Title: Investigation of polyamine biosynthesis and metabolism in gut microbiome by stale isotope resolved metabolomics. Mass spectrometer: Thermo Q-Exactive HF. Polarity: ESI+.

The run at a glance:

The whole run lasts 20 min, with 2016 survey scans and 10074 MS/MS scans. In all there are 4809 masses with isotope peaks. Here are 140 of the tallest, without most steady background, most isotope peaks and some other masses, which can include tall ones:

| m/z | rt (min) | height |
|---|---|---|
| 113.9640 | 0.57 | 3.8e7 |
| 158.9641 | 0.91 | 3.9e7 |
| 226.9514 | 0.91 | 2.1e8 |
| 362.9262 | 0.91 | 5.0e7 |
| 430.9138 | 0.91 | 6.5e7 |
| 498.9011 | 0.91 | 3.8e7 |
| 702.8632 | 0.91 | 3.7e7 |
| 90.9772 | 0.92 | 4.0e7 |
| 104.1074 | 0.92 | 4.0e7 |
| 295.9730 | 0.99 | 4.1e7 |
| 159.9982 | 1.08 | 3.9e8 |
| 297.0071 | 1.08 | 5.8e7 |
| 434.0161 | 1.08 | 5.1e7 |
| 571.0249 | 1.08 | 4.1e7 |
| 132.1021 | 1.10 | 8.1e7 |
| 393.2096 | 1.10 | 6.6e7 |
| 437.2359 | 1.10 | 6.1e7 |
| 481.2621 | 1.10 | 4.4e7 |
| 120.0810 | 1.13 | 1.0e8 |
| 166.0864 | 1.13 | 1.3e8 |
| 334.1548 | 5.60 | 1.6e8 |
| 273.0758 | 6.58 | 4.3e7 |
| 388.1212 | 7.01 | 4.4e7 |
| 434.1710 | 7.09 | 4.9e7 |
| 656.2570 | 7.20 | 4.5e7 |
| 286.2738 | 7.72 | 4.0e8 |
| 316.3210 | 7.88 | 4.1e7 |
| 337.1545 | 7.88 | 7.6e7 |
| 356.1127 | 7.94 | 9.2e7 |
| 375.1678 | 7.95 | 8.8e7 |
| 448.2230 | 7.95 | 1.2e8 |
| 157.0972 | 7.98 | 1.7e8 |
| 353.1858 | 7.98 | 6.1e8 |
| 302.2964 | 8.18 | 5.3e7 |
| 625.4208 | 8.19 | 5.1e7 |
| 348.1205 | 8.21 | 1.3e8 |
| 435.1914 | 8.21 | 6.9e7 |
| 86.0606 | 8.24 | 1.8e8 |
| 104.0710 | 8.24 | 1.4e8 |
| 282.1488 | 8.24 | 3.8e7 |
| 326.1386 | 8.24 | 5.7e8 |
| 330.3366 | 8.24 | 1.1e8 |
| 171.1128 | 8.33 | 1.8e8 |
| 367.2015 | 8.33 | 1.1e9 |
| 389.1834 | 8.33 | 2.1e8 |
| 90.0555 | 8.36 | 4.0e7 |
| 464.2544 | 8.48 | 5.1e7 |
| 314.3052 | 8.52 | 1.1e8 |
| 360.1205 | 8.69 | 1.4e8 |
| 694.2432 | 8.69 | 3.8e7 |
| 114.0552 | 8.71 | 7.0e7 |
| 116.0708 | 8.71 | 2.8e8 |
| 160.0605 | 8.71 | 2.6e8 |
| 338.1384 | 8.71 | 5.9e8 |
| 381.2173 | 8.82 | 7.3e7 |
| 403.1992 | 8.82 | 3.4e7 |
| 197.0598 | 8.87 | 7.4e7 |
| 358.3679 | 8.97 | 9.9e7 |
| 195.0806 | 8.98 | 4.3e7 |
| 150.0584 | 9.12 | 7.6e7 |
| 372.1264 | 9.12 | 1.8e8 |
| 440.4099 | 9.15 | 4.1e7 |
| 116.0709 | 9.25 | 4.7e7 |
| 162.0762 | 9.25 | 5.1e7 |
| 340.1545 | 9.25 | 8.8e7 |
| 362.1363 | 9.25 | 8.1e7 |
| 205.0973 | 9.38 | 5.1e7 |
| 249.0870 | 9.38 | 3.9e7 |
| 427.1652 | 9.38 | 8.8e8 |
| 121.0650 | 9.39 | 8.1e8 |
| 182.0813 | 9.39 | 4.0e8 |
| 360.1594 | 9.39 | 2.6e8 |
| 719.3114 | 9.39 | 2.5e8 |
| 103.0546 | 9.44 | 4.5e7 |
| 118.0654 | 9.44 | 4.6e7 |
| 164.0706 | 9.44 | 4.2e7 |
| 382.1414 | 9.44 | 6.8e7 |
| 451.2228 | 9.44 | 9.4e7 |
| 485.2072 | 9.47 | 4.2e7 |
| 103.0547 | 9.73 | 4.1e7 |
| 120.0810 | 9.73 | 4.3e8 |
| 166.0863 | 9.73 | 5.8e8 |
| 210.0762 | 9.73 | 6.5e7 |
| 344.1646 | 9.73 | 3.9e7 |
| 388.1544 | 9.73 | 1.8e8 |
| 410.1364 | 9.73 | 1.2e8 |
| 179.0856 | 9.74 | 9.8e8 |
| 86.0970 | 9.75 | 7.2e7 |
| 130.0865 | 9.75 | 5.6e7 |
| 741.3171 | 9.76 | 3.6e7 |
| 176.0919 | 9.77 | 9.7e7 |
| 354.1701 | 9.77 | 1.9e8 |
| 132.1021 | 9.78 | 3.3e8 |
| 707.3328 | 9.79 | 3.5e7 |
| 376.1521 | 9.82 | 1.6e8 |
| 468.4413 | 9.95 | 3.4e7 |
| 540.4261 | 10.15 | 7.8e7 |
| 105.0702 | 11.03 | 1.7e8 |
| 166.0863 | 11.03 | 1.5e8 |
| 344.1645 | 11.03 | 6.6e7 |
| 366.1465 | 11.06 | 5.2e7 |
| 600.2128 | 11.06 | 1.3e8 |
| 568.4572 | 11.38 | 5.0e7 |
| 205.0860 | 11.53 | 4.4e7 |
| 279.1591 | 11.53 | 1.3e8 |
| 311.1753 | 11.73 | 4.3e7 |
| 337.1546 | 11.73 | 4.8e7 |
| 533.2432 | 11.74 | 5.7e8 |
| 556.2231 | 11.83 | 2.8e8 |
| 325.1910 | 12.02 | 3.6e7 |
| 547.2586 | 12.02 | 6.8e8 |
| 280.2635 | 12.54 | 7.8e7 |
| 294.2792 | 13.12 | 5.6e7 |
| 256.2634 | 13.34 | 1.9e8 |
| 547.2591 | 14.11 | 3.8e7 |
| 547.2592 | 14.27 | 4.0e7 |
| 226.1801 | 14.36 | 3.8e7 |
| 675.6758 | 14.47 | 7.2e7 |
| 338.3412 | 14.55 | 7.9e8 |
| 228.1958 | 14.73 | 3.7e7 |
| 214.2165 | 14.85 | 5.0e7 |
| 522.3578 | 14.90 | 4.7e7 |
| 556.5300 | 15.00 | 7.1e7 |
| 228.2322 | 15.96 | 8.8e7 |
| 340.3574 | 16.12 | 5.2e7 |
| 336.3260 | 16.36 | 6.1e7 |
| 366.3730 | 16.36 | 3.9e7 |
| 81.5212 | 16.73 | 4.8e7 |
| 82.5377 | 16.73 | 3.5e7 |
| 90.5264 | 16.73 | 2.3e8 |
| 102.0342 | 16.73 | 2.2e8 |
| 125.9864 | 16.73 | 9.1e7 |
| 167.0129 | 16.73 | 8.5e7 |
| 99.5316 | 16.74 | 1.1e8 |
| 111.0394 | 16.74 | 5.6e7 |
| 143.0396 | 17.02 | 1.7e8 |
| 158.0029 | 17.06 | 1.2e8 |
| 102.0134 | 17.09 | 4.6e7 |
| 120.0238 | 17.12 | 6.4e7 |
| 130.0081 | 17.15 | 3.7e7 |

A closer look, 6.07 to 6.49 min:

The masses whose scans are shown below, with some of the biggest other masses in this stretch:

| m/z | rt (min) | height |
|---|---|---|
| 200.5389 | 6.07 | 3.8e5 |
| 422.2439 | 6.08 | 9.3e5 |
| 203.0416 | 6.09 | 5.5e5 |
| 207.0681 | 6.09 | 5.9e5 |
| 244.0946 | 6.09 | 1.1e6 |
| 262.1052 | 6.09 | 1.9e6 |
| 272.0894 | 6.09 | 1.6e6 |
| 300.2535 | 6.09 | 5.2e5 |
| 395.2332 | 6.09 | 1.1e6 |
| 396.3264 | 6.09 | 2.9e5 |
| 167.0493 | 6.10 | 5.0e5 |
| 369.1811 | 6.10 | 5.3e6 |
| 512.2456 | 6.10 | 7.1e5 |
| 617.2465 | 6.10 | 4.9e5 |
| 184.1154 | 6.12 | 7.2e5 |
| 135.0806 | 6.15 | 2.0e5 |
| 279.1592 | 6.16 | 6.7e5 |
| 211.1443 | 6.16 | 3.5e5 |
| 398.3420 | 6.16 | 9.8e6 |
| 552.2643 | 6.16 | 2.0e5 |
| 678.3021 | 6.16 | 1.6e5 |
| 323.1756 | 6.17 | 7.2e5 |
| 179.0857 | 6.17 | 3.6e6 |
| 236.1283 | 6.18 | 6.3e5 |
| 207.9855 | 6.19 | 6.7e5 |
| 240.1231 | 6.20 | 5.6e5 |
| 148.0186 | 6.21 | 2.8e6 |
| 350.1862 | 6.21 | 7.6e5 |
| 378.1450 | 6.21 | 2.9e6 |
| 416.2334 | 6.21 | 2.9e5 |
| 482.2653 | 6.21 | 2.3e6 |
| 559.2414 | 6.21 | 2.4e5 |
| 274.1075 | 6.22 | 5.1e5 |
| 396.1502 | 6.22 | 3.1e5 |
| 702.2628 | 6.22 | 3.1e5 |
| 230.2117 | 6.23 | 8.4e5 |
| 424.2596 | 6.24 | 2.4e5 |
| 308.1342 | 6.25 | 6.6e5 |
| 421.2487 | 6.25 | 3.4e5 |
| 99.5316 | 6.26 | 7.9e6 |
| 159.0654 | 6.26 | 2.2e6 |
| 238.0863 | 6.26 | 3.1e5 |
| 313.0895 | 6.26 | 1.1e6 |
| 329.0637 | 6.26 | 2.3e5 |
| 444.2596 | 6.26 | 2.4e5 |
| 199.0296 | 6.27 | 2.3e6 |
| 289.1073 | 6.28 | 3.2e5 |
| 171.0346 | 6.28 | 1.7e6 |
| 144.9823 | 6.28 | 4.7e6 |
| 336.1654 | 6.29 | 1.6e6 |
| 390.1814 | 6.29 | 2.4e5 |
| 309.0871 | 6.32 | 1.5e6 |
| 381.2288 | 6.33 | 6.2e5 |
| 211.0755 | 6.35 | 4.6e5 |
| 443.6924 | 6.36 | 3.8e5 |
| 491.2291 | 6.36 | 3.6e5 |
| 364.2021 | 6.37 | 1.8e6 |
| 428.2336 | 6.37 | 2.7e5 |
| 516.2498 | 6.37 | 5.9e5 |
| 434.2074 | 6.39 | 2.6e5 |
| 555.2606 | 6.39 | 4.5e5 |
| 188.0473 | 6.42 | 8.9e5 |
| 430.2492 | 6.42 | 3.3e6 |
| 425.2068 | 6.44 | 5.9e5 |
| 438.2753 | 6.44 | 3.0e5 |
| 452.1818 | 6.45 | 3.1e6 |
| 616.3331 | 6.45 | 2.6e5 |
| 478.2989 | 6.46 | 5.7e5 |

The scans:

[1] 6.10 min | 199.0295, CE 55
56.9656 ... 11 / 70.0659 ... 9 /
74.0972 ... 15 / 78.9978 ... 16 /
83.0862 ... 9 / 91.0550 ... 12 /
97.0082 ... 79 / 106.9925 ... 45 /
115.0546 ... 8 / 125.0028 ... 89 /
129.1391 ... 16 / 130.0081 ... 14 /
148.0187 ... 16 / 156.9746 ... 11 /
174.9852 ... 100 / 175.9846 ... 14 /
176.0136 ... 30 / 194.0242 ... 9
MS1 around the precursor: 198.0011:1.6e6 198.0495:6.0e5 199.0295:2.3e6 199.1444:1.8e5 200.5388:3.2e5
By mass alone: 91.0550 C7H7+.

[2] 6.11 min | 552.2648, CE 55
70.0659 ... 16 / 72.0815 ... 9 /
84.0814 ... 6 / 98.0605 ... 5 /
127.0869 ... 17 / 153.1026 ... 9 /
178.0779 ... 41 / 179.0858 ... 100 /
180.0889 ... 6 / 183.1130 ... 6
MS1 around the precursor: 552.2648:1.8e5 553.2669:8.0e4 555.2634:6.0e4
Best ion formula, uncertain: C24H42NO13+. The call may need more than this one scan.
Peaks: 178.0779 C14H10+• | 179.0858 C14H11+

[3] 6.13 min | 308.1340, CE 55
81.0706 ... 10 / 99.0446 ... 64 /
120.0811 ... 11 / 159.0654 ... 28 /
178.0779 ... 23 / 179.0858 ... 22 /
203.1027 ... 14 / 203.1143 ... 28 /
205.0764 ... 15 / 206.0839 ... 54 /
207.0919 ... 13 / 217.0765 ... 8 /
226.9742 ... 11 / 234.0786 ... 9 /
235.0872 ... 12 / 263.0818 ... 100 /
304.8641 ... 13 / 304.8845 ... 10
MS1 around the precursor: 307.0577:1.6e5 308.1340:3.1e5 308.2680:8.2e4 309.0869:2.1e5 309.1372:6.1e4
By mass alone: 99.0446 C5H7O2+, 81.0706 C6H9+.

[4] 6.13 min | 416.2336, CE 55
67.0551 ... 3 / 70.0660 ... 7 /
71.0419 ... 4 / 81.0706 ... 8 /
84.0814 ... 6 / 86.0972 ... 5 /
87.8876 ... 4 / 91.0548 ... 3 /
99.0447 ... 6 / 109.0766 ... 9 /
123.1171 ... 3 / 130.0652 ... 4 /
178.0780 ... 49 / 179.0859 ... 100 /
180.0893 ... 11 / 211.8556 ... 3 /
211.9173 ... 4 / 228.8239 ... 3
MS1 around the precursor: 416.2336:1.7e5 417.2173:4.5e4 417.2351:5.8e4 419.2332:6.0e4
Best ion formula, uncertain: C26H30N3O2+.
Peaks: 70.0660 C4H8N+ | 81.0706 C6H9+ | 84.0814 C5H10N+ | 86.0972 C5H12N+ | 99.0447 C5H7O2+ | 109.0766 C6H9N2+ | 130.0652 C9H8N+ | 178.0780 C14H10+• | 179.0859 C14H11+

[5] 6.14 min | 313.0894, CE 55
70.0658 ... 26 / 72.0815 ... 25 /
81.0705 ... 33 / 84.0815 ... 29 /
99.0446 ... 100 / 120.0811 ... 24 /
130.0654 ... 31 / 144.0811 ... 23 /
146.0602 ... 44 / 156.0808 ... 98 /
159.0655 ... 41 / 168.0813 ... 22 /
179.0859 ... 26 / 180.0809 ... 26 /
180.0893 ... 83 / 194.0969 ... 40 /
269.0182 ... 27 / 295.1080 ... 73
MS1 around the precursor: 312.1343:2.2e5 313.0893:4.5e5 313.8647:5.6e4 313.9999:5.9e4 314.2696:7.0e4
By mass alone: 146.0602 C9H8NO+, 130.0654 C9H8N+, 120.0811 C8H10N+, 99.0446 C5H7O2+, 84.0815 C5H10N+, 81.0705 C6H9+, 72.0815 C4H10N+, 70.0658 C4H8N+. Possible markers: 130.0654 (indole methylene), 120.0811 (phenylalanine immonium), 84.0815 (lysine or pipecolate immonium).

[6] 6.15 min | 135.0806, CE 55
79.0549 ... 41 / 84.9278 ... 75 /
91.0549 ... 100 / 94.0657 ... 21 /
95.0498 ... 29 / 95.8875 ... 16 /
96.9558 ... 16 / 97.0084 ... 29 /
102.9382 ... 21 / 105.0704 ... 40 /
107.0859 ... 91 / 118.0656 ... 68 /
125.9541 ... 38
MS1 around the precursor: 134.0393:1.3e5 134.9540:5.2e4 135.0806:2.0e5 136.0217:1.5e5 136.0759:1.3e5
C9H11O+; most likely C9H10O as [M+H]+. No structure assigned.
Peaks: 79.0549 C6H7+ (C3H4O lost) | 91.0549 C7H7+ (C2H4O lost) | 95.0498 C6H7O+ (C3H4 lost) | 105.0704 C8H9+ (CH2O lost) | 107.0859 C8H11+ (CO lost)
Chance of each structure for C9H10O [M+H]+: 2,4-Dimethylbenzaldehyde, Cc1ccc(C=O)c(C)c1 22% | 3,4-Dimethylbenzaldehyde, Cc1ccc(C=O)cc1C 10% | 4-Ethylbenzaldehyde, CCc1ccc(C=O)cc1 9% | something else 59%

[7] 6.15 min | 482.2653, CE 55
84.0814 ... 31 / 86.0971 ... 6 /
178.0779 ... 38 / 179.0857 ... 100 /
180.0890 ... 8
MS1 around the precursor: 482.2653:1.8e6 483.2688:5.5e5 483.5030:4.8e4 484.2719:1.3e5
Best ion formula, uncertain: C27H36N3O5+.
Peaks: 84.0814 C5H10N+ | 86.0971 C5H12N+ | 178.0779 C14H10+• | 179.0857 C14H11+

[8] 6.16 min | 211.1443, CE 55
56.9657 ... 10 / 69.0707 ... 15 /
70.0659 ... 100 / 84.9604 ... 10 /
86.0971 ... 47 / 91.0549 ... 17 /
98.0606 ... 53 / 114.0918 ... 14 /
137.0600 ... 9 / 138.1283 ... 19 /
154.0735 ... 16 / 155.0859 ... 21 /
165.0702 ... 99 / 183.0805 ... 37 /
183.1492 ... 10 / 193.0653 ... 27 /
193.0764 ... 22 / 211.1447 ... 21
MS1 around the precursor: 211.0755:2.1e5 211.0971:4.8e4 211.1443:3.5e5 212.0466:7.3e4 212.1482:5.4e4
[M+H]+ of C11H18N2O2; a weak lead is Cyclo(proline-leucine), CC(C)CC1NC(=O)C2CCCN2C1=O or something close to it. Class: Carboxylic acids and derivatives.
Peaks: 69.0707 C5H9+ (C6H10N2O2 lost) | 70.0659 C4H8N+ (C7H11NO2 lost) | 86.0971 C5H12N+ (C6H7NO2 lost) | 91.0549 C7H7+ (C4H12N2O2 lost) | 98.0606 C5H8NO+ (C6H11NO lost) | 114.0918 C6H12NO+ (C5H7NO lost) | 137.0600 C8H9O2+ (C3H10N2 lost) | 138.1283 C9H16N+ (C2H3NO2 lost) | 154.0735 C7H10N2O2+• | 183.1492 C10H19N2O+ (CO lost) | 211.1447 C11H19N2O2+ (precursor)

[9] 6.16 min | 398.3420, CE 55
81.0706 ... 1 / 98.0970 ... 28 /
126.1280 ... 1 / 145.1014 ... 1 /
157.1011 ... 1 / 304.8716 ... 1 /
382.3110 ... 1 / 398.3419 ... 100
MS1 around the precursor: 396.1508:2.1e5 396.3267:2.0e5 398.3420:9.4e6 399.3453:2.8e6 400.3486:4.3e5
[M+H]+ of C27H43NO; a weak lead is Solanidine, CC1CCC2C(C)C3C(CC4C5CC=C6CC(O)CCC6(C)C5CCC43C)N2C1 or something close to it. Class: Steroids and steroid derivatives.
Peaks: 81.0706 C6H9+ | 98.0970 C6H12N+ | 126.1280 C8H16N+ | 382.3110 C26H40NO+ (CH4 lost) | 398.3419 C27H44NO+ (precursor)
Chance of each structure for C27H43NO [M+H]+: Solanidine, CC1CCC2C(C)C3C(CC4C5CC=C6CC(O)CCC6(C)C5CCC43C)N2C1 48% | CC1CCC2C(C)C3(C)C4CCC5C(CC=C6CC(O)CCC65C)C4CC3N2C1 7% | CC1CCC2C(C)C3CCC4C5CC=C6CC(O)CCC6(C)C5CCC34CN2C1 6% | Veralinine, CC1CCC(C(C)C2(C)CCC3C2=CCC2C3CC=C3CC(O)CCC32C)NC1 5% | CC1CCC2C(C)C3CCC4C(CC5C4CC=C4CC(O)CCC45C)C3CN2C1 4% | something else 30%

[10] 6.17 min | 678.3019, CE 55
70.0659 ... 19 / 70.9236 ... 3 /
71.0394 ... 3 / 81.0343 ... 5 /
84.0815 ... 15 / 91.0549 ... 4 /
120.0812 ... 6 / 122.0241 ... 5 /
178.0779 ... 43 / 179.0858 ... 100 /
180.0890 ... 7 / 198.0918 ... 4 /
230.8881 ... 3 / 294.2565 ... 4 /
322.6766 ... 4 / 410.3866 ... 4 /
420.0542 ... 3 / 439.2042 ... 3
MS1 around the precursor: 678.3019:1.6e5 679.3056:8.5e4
By mass alone: 120.0812 C8H10N+, 84.0815 C5H10N+, 70.0659 C4H8N+. Possible markers: 84.0815 (lysine or pipecolate immonium), 70.0659 (proline immonium).

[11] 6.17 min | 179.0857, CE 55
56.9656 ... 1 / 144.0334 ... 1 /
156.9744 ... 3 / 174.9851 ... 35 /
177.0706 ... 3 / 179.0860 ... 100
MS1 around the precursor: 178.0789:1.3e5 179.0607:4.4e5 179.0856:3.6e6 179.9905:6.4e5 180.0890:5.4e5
Best ion formula, uncertain: C14H11+. Possibly formed in the source.

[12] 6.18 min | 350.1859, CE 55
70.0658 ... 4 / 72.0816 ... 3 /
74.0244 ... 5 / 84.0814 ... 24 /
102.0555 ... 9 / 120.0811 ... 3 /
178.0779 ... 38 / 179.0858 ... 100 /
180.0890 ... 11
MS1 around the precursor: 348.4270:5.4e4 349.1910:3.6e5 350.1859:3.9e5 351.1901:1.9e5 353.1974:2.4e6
By mass alone: 102.0555 C4H8NO2+, 84.0814 C5H10N+, 74.0244 C2H4NO2+. Possible markers: 84.0814 (lysine or pipecolate immonium).

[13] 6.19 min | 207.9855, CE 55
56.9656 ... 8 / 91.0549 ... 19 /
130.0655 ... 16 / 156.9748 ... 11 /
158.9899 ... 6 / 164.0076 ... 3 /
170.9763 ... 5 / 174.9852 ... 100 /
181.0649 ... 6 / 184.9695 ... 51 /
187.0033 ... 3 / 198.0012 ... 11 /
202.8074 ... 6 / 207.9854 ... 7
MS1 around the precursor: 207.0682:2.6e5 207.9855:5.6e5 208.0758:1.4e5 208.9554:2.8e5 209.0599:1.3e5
Likely inorganic or metal-containing ion.

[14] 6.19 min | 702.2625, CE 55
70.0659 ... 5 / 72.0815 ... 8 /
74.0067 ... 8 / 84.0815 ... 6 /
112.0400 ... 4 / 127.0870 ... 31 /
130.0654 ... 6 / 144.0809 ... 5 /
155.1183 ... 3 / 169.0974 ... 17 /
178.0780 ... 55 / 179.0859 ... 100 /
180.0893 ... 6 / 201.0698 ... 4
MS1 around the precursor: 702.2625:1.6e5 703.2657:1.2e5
By mass alone: 130.0654 C9H8N+, 127.0870 C6H11N2O+, 84.0815 C5H10N+, 72.0815 C4H10N+. Ranked ion formulas (unconfirmed): C34H37FN9O5S+, score 0.33.

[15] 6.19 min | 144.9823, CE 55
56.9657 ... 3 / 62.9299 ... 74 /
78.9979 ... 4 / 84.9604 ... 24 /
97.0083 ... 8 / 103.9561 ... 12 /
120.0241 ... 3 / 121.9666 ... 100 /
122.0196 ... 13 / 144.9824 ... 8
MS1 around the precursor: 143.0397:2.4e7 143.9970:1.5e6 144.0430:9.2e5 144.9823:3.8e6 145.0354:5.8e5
Likely inorganic or metal-containing ion.

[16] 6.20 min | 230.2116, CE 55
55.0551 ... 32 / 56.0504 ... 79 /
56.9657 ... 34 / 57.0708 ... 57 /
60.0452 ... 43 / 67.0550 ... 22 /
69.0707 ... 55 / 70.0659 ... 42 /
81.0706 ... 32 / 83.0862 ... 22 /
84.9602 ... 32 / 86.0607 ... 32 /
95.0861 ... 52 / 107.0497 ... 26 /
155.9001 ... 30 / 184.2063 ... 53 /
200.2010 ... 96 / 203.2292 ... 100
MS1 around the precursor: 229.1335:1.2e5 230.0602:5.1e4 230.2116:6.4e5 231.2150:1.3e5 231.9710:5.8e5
Ion formula C13H28NO2+; adduct and structure open.
Peaks: 55.0551 C4H7+ (C9H21NO2 lost) | 56.0504 C3H6N+ (C10H22O2 lost) | 57.0708 C4H9+ (C9H19NO2 lost) | 60.0452 C2H6NO+ (C11H22O lost) | 67.0550 C5H7+ | 69.0707 C5H9+ (C8H19NO2 lost) | 70.0659 C4H8N+ (C9H20O2 lost) | 81.0706 C6H9+ | 83.0862 C6H11+ (C7H17NO2 lost) | 86.0607 C4H8NO+ (C9H20O lost) | 95.0861 C7H11+ | 184.2063 C12H26N+ (CH2O2 lost) | 200.2010 C12H26NO+ (CH2O lost)

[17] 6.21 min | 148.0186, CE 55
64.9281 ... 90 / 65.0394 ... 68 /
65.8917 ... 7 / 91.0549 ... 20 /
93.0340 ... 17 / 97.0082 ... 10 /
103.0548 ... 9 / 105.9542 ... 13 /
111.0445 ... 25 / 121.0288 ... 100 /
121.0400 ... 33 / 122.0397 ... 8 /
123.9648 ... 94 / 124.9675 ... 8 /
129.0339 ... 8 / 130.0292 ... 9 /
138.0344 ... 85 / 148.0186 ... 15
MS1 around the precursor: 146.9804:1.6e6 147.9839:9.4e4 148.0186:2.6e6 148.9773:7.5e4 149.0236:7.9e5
By mass alone: 65.0394 C5H5+.

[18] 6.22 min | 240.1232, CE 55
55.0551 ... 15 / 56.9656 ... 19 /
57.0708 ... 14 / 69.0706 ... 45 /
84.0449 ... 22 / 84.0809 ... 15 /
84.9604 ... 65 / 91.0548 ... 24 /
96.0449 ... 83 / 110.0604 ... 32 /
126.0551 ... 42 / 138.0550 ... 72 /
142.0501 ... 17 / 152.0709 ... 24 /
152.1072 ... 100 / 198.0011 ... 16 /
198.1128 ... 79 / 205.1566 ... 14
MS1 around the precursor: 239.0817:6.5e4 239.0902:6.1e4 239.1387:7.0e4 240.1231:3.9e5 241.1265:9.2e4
C12H18NO4+; most likely C12H17NO4 as [M+H]+. No structure assigned. Class: Carboxylic acids and derivatives.
Peaks: 55.0551 C4H7+ (C8H11NO4 lost) | 57.0708 C4H9+ (C8H9NO4 lost) | 69.0706 C5H9+ (C7H9NO4 lost) | 84.0449 C4H6NO+ (C8H12O3 lost) | 84.0809 C5H10N+ (C7H8O4 lost) | 91.0548 C7H7+ (C5H11NO4 lost) | 96.0449 C5H6NO+ (C7H12O3 lost) | 110.0604 C6H8NO+ (C6H10O3 lost) | 126.0551 C6H8NO2+ (C6H10O2 lost) | 138.0550 C7H8NO2+ (C5H10O2 lost) | 142.0501 C6H8NO3+ (C6H10O lost) | 152.0709 C8H10NO2+ (C4H8O2 lost) | 152.1072 C9H14NO+ (C3H4O3 lost) | 198.1128 C10H16NO3+ (C2H2O lost)

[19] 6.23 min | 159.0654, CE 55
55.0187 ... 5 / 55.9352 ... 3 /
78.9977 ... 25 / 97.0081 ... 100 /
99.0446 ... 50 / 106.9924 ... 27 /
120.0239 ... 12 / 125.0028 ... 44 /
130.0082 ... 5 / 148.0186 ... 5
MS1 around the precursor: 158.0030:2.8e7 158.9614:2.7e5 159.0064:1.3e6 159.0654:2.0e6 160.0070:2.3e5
Best ion formula, uncertain: C7H11O4+. Some main peaks are unassigned, so the spectrum may be mixed.

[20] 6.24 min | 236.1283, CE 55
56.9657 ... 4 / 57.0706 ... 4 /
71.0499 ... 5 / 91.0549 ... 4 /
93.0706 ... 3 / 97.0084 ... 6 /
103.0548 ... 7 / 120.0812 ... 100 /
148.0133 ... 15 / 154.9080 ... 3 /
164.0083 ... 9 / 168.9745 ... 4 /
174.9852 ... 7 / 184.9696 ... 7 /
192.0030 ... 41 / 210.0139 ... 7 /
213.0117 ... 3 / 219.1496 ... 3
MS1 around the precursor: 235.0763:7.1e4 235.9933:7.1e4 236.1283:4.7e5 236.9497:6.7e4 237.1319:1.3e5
C13H18NO3+; most likely C13H17NO3 as [M+H]+. No structure assigned. Class: Carboxylic acids and derivatives.
Peaks: 71.0499 C4H7O+ (C9H11NO2 lost) | 103.0548 C8H7+ (C5H11NO3 lost) | 120.0812 C8H10N+ (C5H8O3 lost)

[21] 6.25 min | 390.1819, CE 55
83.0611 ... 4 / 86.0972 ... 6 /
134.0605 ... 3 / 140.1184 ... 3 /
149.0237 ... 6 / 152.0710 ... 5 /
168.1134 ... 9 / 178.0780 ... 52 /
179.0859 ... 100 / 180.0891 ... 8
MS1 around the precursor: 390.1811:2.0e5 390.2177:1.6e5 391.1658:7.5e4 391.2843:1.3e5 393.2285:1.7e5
Best ion formula, uncertain: C23H24N3O3+.
Peaks: 86.0972 C5H12N+ | 149.0237 C8H5O3+ | 152.0710 C8H10NO2+ | 168.1134 C8H14N3O+ | 178.0780 C14H10+• | 179.0859 C14H11+

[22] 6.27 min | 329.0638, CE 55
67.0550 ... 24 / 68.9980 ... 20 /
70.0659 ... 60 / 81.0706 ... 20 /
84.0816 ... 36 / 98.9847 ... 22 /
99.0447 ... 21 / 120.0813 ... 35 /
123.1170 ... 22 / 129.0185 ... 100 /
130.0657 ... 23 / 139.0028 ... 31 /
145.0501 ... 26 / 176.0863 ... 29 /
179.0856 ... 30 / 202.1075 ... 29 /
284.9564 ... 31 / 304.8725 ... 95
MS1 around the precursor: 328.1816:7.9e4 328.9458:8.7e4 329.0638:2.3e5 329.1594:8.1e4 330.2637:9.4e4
By mass alone: 145.0501 C6H9O4+, 123.1170 C9H15+, 120.0813 C8H10N+, 99.0447 C5H7O2+, 84.0816 C5H10N+, 81.0706 C6H9+, 70.0659 C4H8N+, 67.0550 C5H7+. Possible markers: 120.0813 (phenylalanine immonium), 84.0816 (lysine or pipecolate immonium), 70.0659 (proline immonium).

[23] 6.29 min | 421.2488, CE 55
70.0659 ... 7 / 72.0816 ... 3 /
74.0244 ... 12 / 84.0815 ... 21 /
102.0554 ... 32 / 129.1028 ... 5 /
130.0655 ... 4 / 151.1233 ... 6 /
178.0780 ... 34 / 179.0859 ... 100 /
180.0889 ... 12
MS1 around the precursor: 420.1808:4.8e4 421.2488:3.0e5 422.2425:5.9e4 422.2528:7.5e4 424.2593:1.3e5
Best ion formula, uncertain: C26H33N2O3+.
Peaks: 70.0659 C4H8N+ | 74.0244 C2H4NO2+ | 84.0815 C5H10N+ | 102.0554 C4H8NO2+ | 129.1028 C6H13N2O+ | 130.0655 C9H8N+ | 151.1233 C9H15N2+ | 178.0780 C14H10+• | 179.0859 C14H11+

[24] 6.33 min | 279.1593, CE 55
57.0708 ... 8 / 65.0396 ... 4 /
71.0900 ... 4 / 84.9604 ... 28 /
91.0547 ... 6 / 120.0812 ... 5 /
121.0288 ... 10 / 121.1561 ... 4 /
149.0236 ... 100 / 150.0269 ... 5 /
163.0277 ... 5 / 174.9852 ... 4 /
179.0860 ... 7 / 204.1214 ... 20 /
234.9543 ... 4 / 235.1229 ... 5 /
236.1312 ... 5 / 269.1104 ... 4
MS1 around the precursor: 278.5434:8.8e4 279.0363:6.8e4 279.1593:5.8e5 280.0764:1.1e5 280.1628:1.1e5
[M+H]+ of C16H22O4; a weak lead is Dibutyl phthalate, CCCCOC(=O)c1ccccc1C(=O)OCCCC or something close to it. Class: Benzene and substituted derivatives.
Peaks: 57.0708 C4H9+ | 91.0547 C7H7+ (C9H16O4 lost) | 121.0288 C7H5O2+ (C9H18O2 lost) | 149.0236 C8H5O3+ (C8H18O lost) | 179.0860 C14H11+

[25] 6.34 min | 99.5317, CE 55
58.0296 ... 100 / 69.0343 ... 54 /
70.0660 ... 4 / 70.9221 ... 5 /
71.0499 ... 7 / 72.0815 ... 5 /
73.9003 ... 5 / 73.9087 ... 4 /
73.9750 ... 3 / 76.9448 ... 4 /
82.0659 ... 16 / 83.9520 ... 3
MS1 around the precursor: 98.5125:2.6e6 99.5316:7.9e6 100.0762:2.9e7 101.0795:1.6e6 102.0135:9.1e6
No annotation. The spectrum may be mixed.

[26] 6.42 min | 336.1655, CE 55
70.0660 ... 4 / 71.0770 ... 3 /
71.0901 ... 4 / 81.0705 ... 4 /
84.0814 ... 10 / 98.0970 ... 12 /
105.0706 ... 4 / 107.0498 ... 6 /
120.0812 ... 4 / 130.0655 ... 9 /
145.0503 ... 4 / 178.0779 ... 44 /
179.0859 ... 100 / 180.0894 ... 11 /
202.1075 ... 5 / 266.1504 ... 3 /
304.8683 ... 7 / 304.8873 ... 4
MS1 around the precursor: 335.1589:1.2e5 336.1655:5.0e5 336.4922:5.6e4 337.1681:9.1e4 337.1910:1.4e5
By mass alone: 130.0655 C9H8N+, 107.0498 C7H7O+, 98.0970 C6H12N+, 84.0814 C5H10N+.

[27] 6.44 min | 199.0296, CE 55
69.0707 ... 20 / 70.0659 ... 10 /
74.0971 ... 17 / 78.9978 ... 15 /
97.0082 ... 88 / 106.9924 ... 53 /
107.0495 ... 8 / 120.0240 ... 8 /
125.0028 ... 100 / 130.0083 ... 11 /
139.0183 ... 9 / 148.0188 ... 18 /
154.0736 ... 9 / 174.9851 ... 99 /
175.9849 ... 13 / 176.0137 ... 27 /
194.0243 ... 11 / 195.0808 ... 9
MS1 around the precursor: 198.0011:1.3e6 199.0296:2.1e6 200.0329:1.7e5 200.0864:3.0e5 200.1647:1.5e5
Unassigned.

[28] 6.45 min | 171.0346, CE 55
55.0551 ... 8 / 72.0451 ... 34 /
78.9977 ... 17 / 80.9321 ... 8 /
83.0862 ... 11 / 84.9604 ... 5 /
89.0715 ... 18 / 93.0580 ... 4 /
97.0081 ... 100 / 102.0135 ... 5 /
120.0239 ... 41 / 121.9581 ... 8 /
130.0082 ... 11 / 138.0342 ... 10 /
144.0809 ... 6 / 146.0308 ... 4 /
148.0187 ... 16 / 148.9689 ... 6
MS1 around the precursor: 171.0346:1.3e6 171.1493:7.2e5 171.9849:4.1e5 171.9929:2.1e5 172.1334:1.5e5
No confident match or formula.

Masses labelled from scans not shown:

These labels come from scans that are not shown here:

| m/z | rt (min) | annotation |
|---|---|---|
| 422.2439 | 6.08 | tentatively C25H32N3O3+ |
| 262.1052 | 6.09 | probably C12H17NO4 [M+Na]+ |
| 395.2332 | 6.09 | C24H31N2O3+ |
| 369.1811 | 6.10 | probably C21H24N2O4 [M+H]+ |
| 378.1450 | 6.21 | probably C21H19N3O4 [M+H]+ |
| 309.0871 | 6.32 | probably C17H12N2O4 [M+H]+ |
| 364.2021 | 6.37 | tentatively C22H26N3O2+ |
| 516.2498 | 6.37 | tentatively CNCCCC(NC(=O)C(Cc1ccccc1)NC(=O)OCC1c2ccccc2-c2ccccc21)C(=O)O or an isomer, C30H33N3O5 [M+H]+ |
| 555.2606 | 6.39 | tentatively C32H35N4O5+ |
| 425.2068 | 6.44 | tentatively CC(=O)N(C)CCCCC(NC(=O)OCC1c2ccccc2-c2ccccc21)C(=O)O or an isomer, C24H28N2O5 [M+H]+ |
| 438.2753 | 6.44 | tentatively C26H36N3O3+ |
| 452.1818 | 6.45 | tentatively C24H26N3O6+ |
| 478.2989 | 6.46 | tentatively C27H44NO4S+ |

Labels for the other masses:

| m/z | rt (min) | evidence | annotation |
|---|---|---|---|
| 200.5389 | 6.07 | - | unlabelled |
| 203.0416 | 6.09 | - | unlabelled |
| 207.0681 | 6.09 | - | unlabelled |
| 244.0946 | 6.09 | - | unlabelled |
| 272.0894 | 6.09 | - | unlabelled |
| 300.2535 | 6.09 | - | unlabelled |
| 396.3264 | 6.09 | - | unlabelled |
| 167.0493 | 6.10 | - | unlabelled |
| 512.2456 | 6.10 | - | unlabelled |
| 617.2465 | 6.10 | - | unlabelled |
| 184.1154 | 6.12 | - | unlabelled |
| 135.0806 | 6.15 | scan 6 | probably C9H10O [M+H]+ |
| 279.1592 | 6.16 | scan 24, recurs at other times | tentatively Dibutyl phthalate or an isomer, C16H22O4 [M+H]+, usually a lab contaminant (perhaps background, or a peak's tail) |
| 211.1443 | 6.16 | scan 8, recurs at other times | tentatively Cyclo(proline-leucine) or an isomer, C11H18N2O2 [M+H]+ (perhaps background, or a peak's tail) |
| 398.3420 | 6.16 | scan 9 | tentatively Solanidine or an isomer, C27H43NO [M+H]+ |
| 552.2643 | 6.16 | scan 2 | tentatively C24H42NO13+ |
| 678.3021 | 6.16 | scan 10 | unlabelled |
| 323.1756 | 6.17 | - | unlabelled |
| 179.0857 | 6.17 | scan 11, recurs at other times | tentatively C14H11+ (perhaps background, or a peak's tail) |
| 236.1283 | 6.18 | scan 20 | probably C13H17NO3 [M+H]+ |
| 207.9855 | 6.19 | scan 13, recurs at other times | probably an inorganic or metal-containing ion (perhaps background, or a peak's tail) |
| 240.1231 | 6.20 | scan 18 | probably C12H17NO4 [M+H]+ |
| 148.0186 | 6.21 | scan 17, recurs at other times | unlabelled (perhaps background, or a peak's tail) |
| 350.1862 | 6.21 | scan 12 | unlabelled |
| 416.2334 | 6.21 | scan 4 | tentatively C26H30N3O2+ |
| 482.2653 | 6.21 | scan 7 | tentatively C27H36N3O5+ |
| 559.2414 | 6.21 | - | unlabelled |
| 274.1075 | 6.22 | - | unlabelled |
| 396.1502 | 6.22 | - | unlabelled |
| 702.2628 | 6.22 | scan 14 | unlabelled |
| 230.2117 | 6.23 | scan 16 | C13H28NO2+ |
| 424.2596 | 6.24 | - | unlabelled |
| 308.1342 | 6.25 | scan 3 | unlabelled |
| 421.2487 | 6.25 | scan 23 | tentatively C26H33N2O3+ |
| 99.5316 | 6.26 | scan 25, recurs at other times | unlabelled (perhaps background, or a peak's tail) |
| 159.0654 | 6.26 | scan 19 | tentatively C7H11O4+ (the spectrum may be mixed) |
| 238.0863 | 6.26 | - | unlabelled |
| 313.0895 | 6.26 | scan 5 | unlabelled |
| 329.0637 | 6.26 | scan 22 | unlabelled |
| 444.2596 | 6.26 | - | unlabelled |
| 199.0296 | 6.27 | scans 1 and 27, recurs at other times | unlabelled (perhaps background, or a peak's tail) |
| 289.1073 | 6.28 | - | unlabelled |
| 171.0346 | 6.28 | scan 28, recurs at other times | unlabelled (perhaps background, or a peak's tail) |
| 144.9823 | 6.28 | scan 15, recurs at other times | probably an inorganic or metal-containing ion (perhaps background, or a peak's tail) |
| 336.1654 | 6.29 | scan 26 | unlabelled |
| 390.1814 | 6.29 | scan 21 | tentatively C23H24N3O3+ |
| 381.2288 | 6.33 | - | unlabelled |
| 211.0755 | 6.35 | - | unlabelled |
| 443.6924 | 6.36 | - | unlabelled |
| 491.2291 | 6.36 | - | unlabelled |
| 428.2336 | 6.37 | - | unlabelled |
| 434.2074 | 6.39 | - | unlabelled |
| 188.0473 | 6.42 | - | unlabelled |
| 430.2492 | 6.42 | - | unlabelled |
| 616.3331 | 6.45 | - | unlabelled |